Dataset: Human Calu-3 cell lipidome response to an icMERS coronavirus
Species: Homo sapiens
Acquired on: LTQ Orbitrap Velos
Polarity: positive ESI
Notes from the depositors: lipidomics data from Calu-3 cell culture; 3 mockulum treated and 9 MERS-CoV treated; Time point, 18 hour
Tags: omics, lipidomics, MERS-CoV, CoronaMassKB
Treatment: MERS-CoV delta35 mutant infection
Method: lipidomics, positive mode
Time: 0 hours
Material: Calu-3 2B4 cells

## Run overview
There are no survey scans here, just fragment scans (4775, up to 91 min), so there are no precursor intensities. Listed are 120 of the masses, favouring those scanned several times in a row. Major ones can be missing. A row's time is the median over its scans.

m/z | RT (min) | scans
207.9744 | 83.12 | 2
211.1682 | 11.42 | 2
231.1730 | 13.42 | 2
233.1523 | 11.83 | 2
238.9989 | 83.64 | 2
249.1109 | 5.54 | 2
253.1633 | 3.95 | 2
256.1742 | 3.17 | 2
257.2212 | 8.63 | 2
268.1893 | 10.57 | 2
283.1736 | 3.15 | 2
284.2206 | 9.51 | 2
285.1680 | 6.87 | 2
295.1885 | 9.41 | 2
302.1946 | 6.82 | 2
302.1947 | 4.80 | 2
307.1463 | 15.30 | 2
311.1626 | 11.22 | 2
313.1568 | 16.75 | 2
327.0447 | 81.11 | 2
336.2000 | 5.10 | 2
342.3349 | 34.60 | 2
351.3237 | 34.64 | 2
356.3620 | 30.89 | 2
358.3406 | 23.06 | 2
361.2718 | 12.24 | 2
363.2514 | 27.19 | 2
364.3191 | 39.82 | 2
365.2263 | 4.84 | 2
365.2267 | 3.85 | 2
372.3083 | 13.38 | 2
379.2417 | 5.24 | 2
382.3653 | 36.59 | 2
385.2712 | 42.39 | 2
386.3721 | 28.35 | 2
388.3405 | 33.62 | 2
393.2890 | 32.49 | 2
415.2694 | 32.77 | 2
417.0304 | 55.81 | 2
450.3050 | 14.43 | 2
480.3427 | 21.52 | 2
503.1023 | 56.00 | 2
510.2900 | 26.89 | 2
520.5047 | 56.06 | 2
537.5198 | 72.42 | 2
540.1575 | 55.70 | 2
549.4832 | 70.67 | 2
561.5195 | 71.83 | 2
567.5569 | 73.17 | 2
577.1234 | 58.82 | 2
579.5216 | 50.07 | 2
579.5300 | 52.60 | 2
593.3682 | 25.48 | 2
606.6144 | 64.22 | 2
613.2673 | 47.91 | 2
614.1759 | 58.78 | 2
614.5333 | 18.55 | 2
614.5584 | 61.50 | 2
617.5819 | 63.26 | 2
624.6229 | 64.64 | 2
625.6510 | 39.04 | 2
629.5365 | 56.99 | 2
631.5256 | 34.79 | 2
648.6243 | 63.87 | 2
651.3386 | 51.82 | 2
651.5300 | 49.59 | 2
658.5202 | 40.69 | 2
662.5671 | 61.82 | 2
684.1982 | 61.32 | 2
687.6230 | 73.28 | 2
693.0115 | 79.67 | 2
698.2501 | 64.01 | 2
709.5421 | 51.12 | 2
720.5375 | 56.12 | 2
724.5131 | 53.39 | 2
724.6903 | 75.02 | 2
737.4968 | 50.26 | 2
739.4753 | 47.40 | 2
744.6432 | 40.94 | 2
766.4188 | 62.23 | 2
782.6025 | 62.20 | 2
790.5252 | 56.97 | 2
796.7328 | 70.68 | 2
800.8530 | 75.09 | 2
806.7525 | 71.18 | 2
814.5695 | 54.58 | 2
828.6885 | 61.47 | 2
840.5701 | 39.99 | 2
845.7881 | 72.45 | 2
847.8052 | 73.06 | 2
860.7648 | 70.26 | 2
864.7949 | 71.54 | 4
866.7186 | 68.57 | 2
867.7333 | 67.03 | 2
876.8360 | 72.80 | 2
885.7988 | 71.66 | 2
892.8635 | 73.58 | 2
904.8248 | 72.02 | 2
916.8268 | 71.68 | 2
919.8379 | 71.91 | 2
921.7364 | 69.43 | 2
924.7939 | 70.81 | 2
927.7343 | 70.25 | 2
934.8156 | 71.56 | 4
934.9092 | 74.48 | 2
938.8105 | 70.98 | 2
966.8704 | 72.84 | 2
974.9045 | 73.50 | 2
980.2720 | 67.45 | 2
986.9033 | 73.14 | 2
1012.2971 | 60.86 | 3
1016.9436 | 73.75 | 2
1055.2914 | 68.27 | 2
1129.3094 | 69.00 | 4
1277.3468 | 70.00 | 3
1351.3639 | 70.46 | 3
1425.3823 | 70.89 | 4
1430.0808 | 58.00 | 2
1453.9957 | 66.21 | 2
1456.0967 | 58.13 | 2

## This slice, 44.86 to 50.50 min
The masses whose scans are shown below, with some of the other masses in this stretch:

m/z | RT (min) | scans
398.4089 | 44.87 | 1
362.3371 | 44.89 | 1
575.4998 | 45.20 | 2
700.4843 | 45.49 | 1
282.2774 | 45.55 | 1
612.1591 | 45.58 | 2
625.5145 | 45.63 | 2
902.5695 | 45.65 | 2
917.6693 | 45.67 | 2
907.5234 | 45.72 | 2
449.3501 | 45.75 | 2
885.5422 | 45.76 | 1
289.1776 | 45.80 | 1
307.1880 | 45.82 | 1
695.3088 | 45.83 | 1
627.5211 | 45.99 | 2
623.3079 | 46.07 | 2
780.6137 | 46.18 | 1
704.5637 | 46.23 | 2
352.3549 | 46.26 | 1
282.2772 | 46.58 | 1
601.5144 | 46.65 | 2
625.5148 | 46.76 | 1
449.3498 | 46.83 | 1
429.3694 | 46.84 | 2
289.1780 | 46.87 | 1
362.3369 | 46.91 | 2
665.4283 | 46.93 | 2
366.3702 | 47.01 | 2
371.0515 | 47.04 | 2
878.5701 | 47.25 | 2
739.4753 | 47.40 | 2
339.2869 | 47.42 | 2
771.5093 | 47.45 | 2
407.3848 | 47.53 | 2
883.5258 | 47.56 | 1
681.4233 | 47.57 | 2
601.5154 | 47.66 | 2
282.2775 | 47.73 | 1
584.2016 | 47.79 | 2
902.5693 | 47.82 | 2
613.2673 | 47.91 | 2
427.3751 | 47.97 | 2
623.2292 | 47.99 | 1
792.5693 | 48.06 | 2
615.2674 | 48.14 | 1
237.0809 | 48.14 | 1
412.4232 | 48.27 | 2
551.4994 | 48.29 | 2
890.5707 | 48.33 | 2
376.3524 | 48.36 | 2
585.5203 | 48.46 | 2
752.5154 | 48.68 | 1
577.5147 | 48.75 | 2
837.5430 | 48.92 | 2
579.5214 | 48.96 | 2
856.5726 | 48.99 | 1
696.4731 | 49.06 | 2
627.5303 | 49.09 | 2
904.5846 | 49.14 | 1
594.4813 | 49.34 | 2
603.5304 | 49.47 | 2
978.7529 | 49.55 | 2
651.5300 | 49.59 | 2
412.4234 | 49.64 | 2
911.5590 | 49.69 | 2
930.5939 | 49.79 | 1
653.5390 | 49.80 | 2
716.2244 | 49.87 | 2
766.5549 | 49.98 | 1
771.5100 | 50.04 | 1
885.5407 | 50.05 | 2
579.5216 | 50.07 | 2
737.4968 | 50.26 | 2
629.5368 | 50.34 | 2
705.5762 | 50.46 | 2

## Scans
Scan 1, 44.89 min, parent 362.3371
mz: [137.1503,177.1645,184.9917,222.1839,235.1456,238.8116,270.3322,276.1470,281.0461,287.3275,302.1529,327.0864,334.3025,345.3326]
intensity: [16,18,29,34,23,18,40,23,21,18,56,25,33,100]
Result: Best ion formula, uncertain: C22H45NNaO+. This ion alone may not settle the call.

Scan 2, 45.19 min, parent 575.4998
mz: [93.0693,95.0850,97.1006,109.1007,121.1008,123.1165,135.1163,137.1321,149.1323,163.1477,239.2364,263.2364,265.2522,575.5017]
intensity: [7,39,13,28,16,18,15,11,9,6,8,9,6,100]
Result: Ion formula C37H67O4+; adduct and structure open. Confidence 0.99. Likely class: Glycerolipids.
Fragment ions:
- 575.5017 C37H67O4+ (precursor)
- 265.2522 C18H33O+
- 263.2364 C18H31O+
- 239.2364 C16H31O+
- 163.1477 C12H19+
- 149.1323 C11H17+
- 137.1321 C10H17+
- 135.1163 C10H15+
- 123.1165 C9H15+
- 121.1008 C9H13+
- 109.1007 C8H13+
- 97.1006 C7H13+
- 95.0850 C7H11+
- 93.0693 C7H9+

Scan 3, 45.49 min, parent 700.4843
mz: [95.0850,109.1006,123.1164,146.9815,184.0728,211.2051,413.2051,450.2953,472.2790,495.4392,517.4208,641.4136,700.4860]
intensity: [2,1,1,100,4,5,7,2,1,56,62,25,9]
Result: C36H72NO8P, [M+Na]+: PC 28:0 or an isomer (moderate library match). (phosphatidylcholine).
Fragment ions:
- 700.4860 C36H72NNaO8P+ (precursor)
- 517.4208 C31H58NaO4+ (loss of C5H14NO4P)
- 472.2790 C22H44NNaO6P+
- 413.2051 C19H35NaO6P+
- 211.2051 C14H27O+
- 146.9815 C2H5NaO4P+
- 123.1164 C9H15+
- 109.1006 C8H13+
- 95.0850 C7H11+

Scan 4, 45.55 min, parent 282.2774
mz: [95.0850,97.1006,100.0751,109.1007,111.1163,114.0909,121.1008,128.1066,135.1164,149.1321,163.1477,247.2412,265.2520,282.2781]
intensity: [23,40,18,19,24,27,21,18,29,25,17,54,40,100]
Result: FA 18:1 amide, C18H35NO, [M+H]+ (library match). Class: fatty acid amide.
Fragment ions:
- 282.2781 C18H36NO+ (precursor)
- 265.2520 C18H33O+ (loss of NH3)
- 247.2412 C18H31+ (loss of H2O + NH3)
- 149.1321 C11H17+
- 135.1164 C10H15+
- 128.1066 C7H14NO+ (loss of C11H22)
- 121.1008 C9H13+
- 114.0909 C6H12NO+ (loss of C12H24)
- 111.1163 C8H15+ (loss of C10H21NO)
- 109.1007 C8H13+ (loss of C10H23NO)
- 100.0751 C5H10NO+ (loss of C13H26)
- 97.1006 C7H13+ (loss of C11H23NO)
- 95.0850 C7H11+ (loss of C11H25NO)

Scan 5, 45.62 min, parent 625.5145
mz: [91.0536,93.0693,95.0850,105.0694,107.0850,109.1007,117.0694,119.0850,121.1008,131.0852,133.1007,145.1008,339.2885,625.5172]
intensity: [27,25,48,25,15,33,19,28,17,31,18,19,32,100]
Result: Likely formula C41H70O5 ([M+H-H2O]+, ion C41H69O4+). Confidence 0.98. Likely class: Glycerolipids.
Fragment ions:
- 625.5172 C41H69O4+ (precursor)
- 339.2885 C21H39O3+
- 145.1008 C11H13+
- 133.1007 C10H13+
- 131.0852 C10H11+
- 121.1008 C9H13+
- 119.0850 C9H11+
- 117.0694 C9H9+
- 109.1007 C8H13+
- 107.0850 C8H11+
- 105.0694 C8H9+
- 95.0850 C7H11+
- 93.0693 C7H9+
- 91.0536 C7H7+

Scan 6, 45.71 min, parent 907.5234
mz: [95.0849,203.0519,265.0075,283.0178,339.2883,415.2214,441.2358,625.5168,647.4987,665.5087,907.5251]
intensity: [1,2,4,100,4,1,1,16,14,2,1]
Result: Likely formula C47H81O13P ([M+Na]+, ion C47H81NaO13P+). Confidence 0.98. Likely class: Glycerophospholipids.
Fragment ions:
- 907.5251 C47H81NaO13P+ (precursor)
- 339.2883 C21H39O3+
- 283.0178 C6H13NaO9P+
- 265.0075 C6H11NaO8P+

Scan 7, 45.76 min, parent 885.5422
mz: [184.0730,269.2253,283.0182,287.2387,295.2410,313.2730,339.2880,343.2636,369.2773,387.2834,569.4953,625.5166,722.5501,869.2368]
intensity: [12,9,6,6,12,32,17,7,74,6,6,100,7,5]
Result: Elutes with scan 6, and the two masses fit one molecule, C47H81O13P, as [M+Na]+ there and [M+H]+ here. That would make the ion C47H82O13P+.
Fragment ions:
- 343.2636 C23H35O2+
- 339.2880 C21H39O3+
- 313.2730 C19H37O3+
- 295.2410 C22H31+
- 269.2253 C20H29+

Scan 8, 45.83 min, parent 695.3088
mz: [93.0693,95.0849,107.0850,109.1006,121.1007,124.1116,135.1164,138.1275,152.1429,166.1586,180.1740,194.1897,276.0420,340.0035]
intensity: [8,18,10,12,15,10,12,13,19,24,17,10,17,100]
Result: By mass alone: 166.1586 C11H20N+, 152.1429 C10H18N+, 138.1275 C9H16N+, 135.1164 C10H15+, 124.1116 C8H14N+, 121.1007 C9H13+, 109.1006 C8H13+, 107.0850 C8H11+, 95.0849 C7H11+, 93.0693 C7H9+.

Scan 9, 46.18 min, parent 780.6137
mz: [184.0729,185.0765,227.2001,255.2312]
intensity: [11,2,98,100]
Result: Likely formula C42H82O11 ([M+NH4]+, ion C42H86NO11+). Confidence 0.96. Likely class: Glycerolipids.
Structure candidates for C42H82O11 [M+NH4]+, most likely first:
- CCCCCCCCCCCCCC(=O)OCCOCCOCCOCCOCCOCCOCCOCCOC(=O)CCCCCCCCCCC (in silico): 21%
- not listed: 79%
Fragment ions:
- 255.2312 C16H31O2+
- 227.2001 C14H27O2+

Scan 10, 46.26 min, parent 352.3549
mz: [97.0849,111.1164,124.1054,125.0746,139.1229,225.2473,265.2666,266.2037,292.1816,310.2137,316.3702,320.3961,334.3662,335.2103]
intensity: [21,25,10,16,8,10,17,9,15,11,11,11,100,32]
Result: By mass alone: 139.1229 C8H15N2+, 111.1164 C8H15+.

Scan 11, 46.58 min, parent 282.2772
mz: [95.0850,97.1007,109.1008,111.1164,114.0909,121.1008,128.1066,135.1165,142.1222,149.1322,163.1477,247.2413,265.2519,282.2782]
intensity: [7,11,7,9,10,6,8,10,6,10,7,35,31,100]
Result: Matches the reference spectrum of FA 18:1 amide: C18H35NO, ion [M+H]+. Compound class: fatty acid amide.
Fragment ions:
- 282.2782 C18H36NO+ (precursor)
- 265.2519 C18H33O+ (loss of NH3)
- 247.2413 C18H31+ (loss of H2O + NH3)
- 149.1322 C11H17+
- 142.1222 C8H16NO+ (loss of C10H20)
- 135.1165 C10H15+
- 128.1066 C7H14NO+ (loss of C11H22)
- 121.1008 C9H13+
- 114.0909 C6H12NO+ (loss of C12H24)
- 111.1164 C8H15+ (loss of C10H21NO)
- 109.1008 C8H13+ (loss of C10H23NO)
- 97.1007 C7H13+ (loss of C11H23NO)
- 95.0850 C7H11+ (loss of C11H25NO)

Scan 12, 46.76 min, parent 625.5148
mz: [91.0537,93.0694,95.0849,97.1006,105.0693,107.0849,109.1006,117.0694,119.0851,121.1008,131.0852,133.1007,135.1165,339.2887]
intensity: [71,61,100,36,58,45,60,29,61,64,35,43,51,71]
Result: Likely formula C41H70O5 ([M+H-H2O]+, ion C41H69O4+). Confidence 0.98. Likely class: Glycerolipids.
Fragment ions:
- 339.2887 C21H39O3+
- 135.1165 C10H15+
- 133.1007 C10H13+
- 131.0852 C10H11+
- 121.1008 C9H13+
- 119.0851 C9H11+
- 117.0694 C9H9+
- 109.1006 C8H13+
- 107.0849 C8H11+
- 105.0693 C8H9+
- 97.1006 C7H13+
- 95.0849 C7H11+
- 93.0694 C7H9+
- 91.0537 C7H7+

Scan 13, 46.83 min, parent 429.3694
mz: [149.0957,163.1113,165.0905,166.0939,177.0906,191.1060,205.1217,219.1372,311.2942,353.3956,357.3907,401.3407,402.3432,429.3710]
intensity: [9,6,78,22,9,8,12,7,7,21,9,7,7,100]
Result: Ion formula C29H49O2+; adduct and structure open. Confidence 0.92. Likely class: Prenol lipids.
Fragment ions:
- 429.3710 C29H49O2+ (precursor)
- 401.3407 C27H45O2+ (loss of C2H4)
- 311.2942 C20H39O2+ (loss of C9H10)
- 219.1372 C14H19O2+
- 205.1217 C13H17O2+
- 191.1060 C12H15O2+
- 177.0906 C11H13O2+
- 165.0905 C10H13O2+
- 163.1113 C11H15O+
- 149.0957 C10H13O+

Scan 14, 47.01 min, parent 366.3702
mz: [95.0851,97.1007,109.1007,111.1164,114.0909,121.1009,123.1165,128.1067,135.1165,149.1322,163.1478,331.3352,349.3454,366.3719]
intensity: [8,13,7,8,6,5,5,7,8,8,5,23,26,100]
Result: Likely formula C24H47NO ([M+H]+, ion C24H48NO+). Confidence 0.98. Likely class: Fatty Acyls.
Fragment ions:
- 366.3719 C24H48NO+ (precursor)
- 349.3454 C24H45O+ (loss of NH3)
- 331.3352 C24H43+ (loss of H2O + NH3)
- 163.1478 C12H19+
- 149.1322 C11H17+
- 135.1165 C10H15+
- 128.1067 C7H14NO+
- 123.1165 C9H15+
- 121.1009 C9H13+
- 114.0909 C6H12NO+
- 111.1164 C8H15+
- 109.1007 C8H13+
- 97.1007 C7H13+
- 95.0851 C7H11+

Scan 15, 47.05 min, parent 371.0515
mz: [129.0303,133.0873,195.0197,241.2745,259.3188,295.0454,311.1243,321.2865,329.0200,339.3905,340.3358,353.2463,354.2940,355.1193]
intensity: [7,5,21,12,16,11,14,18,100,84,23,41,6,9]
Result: Reads as metal adduct ion. A better scan would help confirm this. Confidence 0.76.

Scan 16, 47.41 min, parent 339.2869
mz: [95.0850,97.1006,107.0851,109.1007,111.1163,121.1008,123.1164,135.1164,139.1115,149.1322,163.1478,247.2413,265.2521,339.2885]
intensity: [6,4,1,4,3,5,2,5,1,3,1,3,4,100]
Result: Ion formula C21H39O3+; adduct and structure open. Confidence 1.00.
Fragment ions:
- 339.2885 C21H39O3+ (precursor)
- 265.2521 C18H33O+ (loss of C3H6O2)
- 247.2413 C18H31+ (loss of C3H8O3)
- 163.1478 C12H19+ (loss of C9H20O3)
- 149.1322 C11H17+ (loss of C10H22O3)
- 139.1115 C9H15O+
- 135.1164 C10H15+
- 123.1164 C9H15+
- 121.1008 C9H13+
- 111.1163 C8H15+
- 109.1007 C8H13+
- 107.0851 C8H11+
- 97.1006 C7H13+
- 95.0850 C7H11+

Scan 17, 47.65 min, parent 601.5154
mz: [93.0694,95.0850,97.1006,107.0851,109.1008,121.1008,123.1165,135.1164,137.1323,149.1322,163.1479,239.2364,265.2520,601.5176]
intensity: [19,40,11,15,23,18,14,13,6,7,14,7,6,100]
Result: Likely formula C39H70O5 ([M+H-H2O]+, ion C39H69O4+). Confidence 0.96. Likely class: Glycerolipids.
Fragment ions:
- 601.5176 C39H69O4+ (precursor)
- 265.2520 C18H33O+
- 239.2364 C16H31O+
- 163.1479 C12H19+
- 149.1322 C11H17+
- 137.1323 C10H17+
- 135.1164 C10H15+
- 123.1165 C9H15+
- 121.1008 C9H13+
- 109.1008 C8H13+
- 107.0851 C8H11+
- 97.1006 C7H13+
- 95.0850 C7H11+
- 93.0694 C7H9+

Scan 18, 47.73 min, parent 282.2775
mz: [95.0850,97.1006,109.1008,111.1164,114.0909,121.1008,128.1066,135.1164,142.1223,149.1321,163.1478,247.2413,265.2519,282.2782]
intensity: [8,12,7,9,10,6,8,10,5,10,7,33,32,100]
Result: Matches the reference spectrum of FA 18:1 amide: C18H35NO, ion [M+H]+. The chain is known only by its carbons and double bonds. (fatty acid amide).
Fragment ions:
- 282.2782 C18H36NO+ (precursor)
- 265.2519 C18H33O+ (loss of NH3)
- 247.2413 C18H31+ (loss of H2O + NH3)
- 149.1321 C11H17+
- 142.1223 C8H16NO+ (loss of C10H20)
- 135.1164 C10H15+
- 128.1066 C7H14NO+ (loss of C11H22)
- 121.1008 C9H13+
- 114.0909 C6H12NO+ (loss of C12H24)
- 111.1164 C8H15+ (loss of C10H21NO)
- 109.1008 C8H13+ (loss of C10H23NO)
- 97.1006 C7H13+ (loss of C11H23NO)
- 95.0850 C7H11+ (loss of C11H25NO)

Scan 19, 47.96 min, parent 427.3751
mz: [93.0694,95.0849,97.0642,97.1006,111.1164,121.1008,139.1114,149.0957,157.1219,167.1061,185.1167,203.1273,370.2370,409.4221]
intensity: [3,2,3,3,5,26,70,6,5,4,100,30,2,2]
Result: Likely formula C26H50O4 ([M+H]+, ion C26H51O4+). Confidence 0.97. Likely class: Fatty Acyls.
Structure candidates for C26H50O4 [M+H]+, most likely first:
- bis (2ethylhexyl) sebacate, CCCCC(CC)COC(=O)CCCCCCCCC(=O)OCC(CC)CCCC: 14%
- Dioctyl sebacate, CCCCCCCCOC(=O)CCCCCCCCC(=O)OCCCCCCCC: 8%
- not listed: 78%
Fragment ions:
- 203.1273 C10H19O4+
- 185.1167 C10H17O3+
- 167.1061 C10H15O2+
- 157.1219 C9H17O2+
- 149.0957 C10H13O+
- 139.1114 C9H15O+
- 121.1008 C9H13+
- 111.1164 C8H15+

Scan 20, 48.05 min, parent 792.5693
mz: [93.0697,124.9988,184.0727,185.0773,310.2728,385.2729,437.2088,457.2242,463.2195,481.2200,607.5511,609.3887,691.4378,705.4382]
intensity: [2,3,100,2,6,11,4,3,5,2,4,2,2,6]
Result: Likely formula C42H82NO10P ([M+H]+, ion C42H83NO10P+). Confidence 0.97. Likely class: Glycerophospholipids.
Fragment ions:
- 385.2729 C25H37O3+
- 310.2728 C19H36NO2+
- 184.0727 C5H15NO4P+

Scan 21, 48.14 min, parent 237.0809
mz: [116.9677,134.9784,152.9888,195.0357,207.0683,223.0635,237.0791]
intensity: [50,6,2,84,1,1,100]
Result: Reads as inorganic or metal-containing ion. Confidence 0.93.

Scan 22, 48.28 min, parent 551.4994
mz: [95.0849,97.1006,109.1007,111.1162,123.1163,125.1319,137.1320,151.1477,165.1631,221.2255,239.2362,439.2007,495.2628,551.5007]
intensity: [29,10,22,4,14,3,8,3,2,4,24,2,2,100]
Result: Ion formula C35H67O4+; adduct and structure open. Confidence 1.00. Likely class: Glycerolipids.
Fragment ions:
- 551.5007 C35H67O4+ (precursor)
- 239.2362 C16H31O+
- 221.2255 C16H29+
- 165.1631 C12H21+
- 151.1477 C11H19+
- 137.1320 C10H17+
- 125.1319 C9H17+
- 123.1163 C9H15+
- 111.1162 C8H15+
- 109.1007 C8H13+
- 97.1006 C7H13+
- 95.0849 C7H11+

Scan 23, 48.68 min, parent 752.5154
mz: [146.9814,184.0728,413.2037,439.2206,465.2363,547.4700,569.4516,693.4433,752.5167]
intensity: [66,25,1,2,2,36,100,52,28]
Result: Likely formula C40H76NO8P ([M+Na]+, ion C40H76NNaO8P+). Confidence 0.99. Likely class: Glycerophospholipids.
Fragment ions:
- 752.5167 C40H76NNaO8P+ (precursor)
- 693.4433 C37H67NaO8P+ (loss of C3H9N)
- 146.9814 C2H5NaO4P+

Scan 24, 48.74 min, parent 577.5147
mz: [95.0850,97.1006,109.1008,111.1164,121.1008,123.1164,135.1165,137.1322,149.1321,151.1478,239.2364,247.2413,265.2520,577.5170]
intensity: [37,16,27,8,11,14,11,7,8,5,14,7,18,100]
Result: Ion formula C37H69O4+; adduct and structure open. Confidence 1.00. Likely class: Glycerolipids.
Fragment ions:
- 577.5170 C37H69O4+ (precursor)
- 265.2520 C18H33O+
- 247.2413 C18H31+
- 239.2364 C16H31O+
- 151.1478 C11H19+
- 149.1321 C11H17+
- 137.1322 C10H17+
- 135.1165 C10H15+
- 123.1164 C9H15+
- 121.1008 C9H13+
- 111.1164 C8H15+
- 109.1008 C8H13+
- 97.1006 C7H13+
- 95.0850 C7H11+

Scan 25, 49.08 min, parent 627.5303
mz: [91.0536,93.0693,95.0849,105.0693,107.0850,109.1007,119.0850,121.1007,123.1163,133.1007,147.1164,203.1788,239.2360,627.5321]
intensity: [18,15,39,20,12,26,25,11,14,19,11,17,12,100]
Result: Likely formula C41H72O5 ([M+H-H2O]+, ion C41H71O4+). Confidence 0.96. Likely class: Glycerolipids.
Fragment ions:
- 627.5321 C41H71O4+ (precursor)
- 239.2360 C16H31O+
- 203.1788 C15H23+
- 147.1164 C11H15+
- 133.1007 C10H13+
- 123.1163 C9H15+
- 121.1007 C9H13+
- 119.0850 C9H11+
- 109.1007 C8H13+
- 107.0850 C8H11+
- 105.0693 C8H9+
- 95.0849 C7H11+
- 93.0693 C7H9+
- 91.0536 C7H7+

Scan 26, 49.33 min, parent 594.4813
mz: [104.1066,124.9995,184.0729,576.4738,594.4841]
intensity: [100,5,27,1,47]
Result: Ion formula C32H69NO6P+; adduct and structure open. Confidence 1.00. Likely class: Glycerophospholipids.
Fragment ions:
- 594.4841 C32H69NO6P+ (precursor)
- 184.0729 C5H15NO4P+
- 124.9995 C2H6O4P+
- 104.1066 C5H14NO+

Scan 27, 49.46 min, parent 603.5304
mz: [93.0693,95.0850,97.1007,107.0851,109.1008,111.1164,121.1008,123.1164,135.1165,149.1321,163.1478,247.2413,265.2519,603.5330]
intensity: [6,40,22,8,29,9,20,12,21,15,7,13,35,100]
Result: Likely formula C39H72O5 ([M+H-H2O]+, ion C39H71O4+). Confidence 0.96. Likely class: Glycerolipids.
Fragment ions:
- 603.5330 C39H71O4+ (precursor)
- 265.2519 C18H33O+
- 247.2413 C18H31+
- 163.1478 C12H19+
- 149.1321 C11H17+
- 135.1165 C10H15+
- 123.1164 C9H15+
- 121.1008 C9H13+
- 111.1164 C8H15+
- 109.1008 C8H13+
- 107.0851 C8H11+
- 97.1007 C7H13+
- 95.0850 C7H11+
- 93.0693 C7H9+

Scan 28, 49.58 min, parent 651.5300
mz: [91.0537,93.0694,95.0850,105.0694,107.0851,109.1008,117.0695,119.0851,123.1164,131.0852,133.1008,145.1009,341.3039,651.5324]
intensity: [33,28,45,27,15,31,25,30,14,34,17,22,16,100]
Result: Likely formula C43H72O5 ([M+H-H2O]+, ion C43H71O4+). Confidence 0.95. Likely class: Glycerolipids.
Fragment ions:
- 651.5324 C43H71O4+ (precursor)
- 341.3039 C21H41O3+
- 145.1009 C11H13+
- 133.1008 C10H13+
- 131.0852 C10H11+
- 123.1164 C9H15+
- 119.0851 C9H11+
- 117.0695 C9H9+
- 109.1008 C8H13+
- 107.0851 C8H11+
- 105.0694 C8H9+
- 95.0850 C7H11+
- 93.0694 C7H9+
- 91.0537 C7H7+

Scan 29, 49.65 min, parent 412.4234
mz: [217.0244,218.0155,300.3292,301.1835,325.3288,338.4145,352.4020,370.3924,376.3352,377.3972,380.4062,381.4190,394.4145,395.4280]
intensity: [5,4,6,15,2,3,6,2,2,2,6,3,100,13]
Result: Precursor loses H2O to 394.4145. Tentative formulas, best first: C25H54N3O+, score 0.18.

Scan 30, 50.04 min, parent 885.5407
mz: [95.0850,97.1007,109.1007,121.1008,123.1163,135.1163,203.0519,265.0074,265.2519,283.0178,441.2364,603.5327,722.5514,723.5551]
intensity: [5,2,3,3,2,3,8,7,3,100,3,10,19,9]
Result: Likely formula C45H83O13P ([M+Na]+, ion C45H83NaO13P+). Confidence 1.00. Likely class: Glycerophospholipids.
Fragment ions:
- 283.0178 C6H13NaO9P+
- 265.0074 C6H11NaO8P+
- 203.0519 C6H12NaO6+
- 95.0850 C7H11+

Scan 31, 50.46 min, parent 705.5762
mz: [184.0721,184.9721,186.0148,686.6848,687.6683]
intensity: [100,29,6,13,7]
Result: Tentative formulas, best first: C40H82O7P+, score 0.12.

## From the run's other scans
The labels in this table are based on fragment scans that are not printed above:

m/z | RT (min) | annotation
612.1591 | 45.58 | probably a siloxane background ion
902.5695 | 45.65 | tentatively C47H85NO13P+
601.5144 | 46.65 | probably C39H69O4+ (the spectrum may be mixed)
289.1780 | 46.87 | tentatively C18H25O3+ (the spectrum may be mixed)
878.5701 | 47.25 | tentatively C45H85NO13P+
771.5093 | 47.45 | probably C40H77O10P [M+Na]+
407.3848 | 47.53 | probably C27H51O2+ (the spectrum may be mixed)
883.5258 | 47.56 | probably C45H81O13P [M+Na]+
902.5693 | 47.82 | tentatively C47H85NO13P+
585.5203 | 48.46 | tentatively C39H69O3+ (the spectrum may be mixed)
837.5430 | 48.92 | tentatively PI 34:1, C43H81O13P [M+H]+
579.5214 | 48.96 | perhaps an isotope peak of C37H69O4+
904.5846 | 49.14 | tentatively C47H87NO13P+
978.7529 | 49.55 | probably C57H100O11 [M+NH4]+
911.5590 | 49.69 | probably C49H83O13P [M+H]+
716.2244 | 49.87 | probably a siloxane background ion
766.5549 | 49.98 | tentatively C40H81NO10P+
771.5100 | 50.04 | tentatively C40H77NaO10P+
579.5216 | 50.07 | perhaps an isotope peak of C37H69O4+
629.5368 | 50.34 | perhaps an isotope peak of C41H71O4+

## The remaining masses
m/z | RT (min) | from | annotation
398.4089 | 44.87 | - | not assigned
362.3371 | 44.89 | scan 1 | tentatively C22H45NNaO+
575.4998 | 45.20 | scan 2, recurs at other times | C37H67O4+ (perhaps background, or a peak's tail)
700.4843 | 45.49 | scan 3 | tentatively PC 28:0 or an isomer, C36H72NO8P [M+Na]+
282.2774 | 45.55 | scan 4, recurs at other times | putatively FA 18:1 amide, C18H35NO [M+H]+, usually a lab contaminant (perhaps background, or a peak's tail)
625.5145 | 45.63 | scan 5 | probably C41H70O5 [M+H-H2O]+
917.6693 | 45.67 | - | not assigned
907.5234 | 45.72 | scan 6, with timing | probably [M+Na]+ of the molecule that gives 885.5422 (C47H81O13P)
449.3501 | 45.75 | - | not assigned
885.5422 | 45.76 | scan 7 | probably C47H81O13P [M+H]+
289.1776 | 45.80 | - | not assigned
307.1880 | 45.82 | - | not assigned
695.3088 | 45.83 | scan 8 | not assigned
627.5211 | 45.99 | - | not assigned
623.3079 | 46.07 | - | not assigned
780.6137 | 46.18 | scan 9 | probably C42H82O11 [M+NH4]+
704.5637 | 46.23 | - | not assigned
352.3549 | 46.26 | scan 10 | not assigned
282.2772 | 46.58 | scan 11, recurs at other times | putatively FA 18:1 amide, C18H35NO [M+H]+, usually a lab contaminant (perhaps background, or a peak's tail)
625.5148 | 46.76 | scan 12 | probably C41H70O5 [M+H-H2O]+
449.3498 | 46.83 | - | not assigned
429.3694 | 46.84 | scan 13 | C29H49O2+
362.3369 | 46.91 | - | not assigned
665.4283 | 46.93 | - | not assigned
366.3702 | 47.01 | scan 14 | probably C24H47NO [M+H]+
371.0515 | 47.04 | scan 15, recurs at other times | probably a metal adduct ion (perhaps background, or a peak's tail)
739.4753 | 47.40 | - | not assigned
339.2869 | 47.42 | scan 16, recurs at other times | C21H39O3+ (perhaps background, or a peak's tail)
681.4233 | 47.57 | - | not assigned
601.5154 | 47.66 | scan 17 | probably C39H70O5 [M+H-H2O]+
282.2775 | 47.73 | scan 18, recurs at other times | putatively FA 18:1 amide, C18H35NO [M+H]+, usually a lab contaminant (perhaps background, or a peak's tail)
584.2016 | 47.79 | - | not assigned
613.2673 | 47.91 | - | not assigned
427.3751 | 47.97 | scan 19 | probably C26H50O4 [M+H]+
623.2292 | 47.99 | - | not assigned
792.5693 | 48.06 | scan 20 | probably C42H82NO10P [M+H]+
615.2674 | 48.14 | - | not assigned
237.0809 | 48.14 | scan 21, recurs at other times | probably an inorganic or metal-containing ion (perhaps background, or a peak's tail)
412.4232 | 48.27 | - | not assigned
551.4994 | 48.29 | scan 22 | C35H67O4+
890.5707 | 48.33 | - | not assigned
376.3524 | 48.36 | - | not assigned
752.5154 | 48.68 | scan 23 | probably C40H76NO8P [M+Na]+
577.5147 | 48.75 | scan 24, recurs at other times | C37H69O4+ (perhaps background, or a peak's tail)
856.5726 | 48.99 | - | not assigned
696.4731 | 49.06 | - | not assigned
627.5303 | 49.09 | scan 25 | probably C41H72O5 [M+H-H2O]+
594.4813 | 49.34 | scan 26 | C32H69NO6P+
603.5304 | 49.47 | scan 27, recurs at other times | probably C39H72O5 [M+H-H2O]+ (perhaps background, or a peak's tail)
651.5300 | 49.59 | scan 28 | probably C43H72O5 [M+H-H2O]+
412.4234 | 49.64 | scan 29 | not assigned
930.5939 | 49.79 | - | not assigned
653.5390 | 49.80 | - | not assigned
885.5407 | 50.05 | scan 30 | probably C45H83O13P [M+Na]+
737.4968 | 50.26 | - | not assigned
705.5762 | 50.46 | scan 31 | not assigned

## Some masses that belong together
- At 45.76 min, 2 masses probably come from one molecule, C47H81O13P: 885.5422 [M+H]+ and 907.5234 [M+Na]+.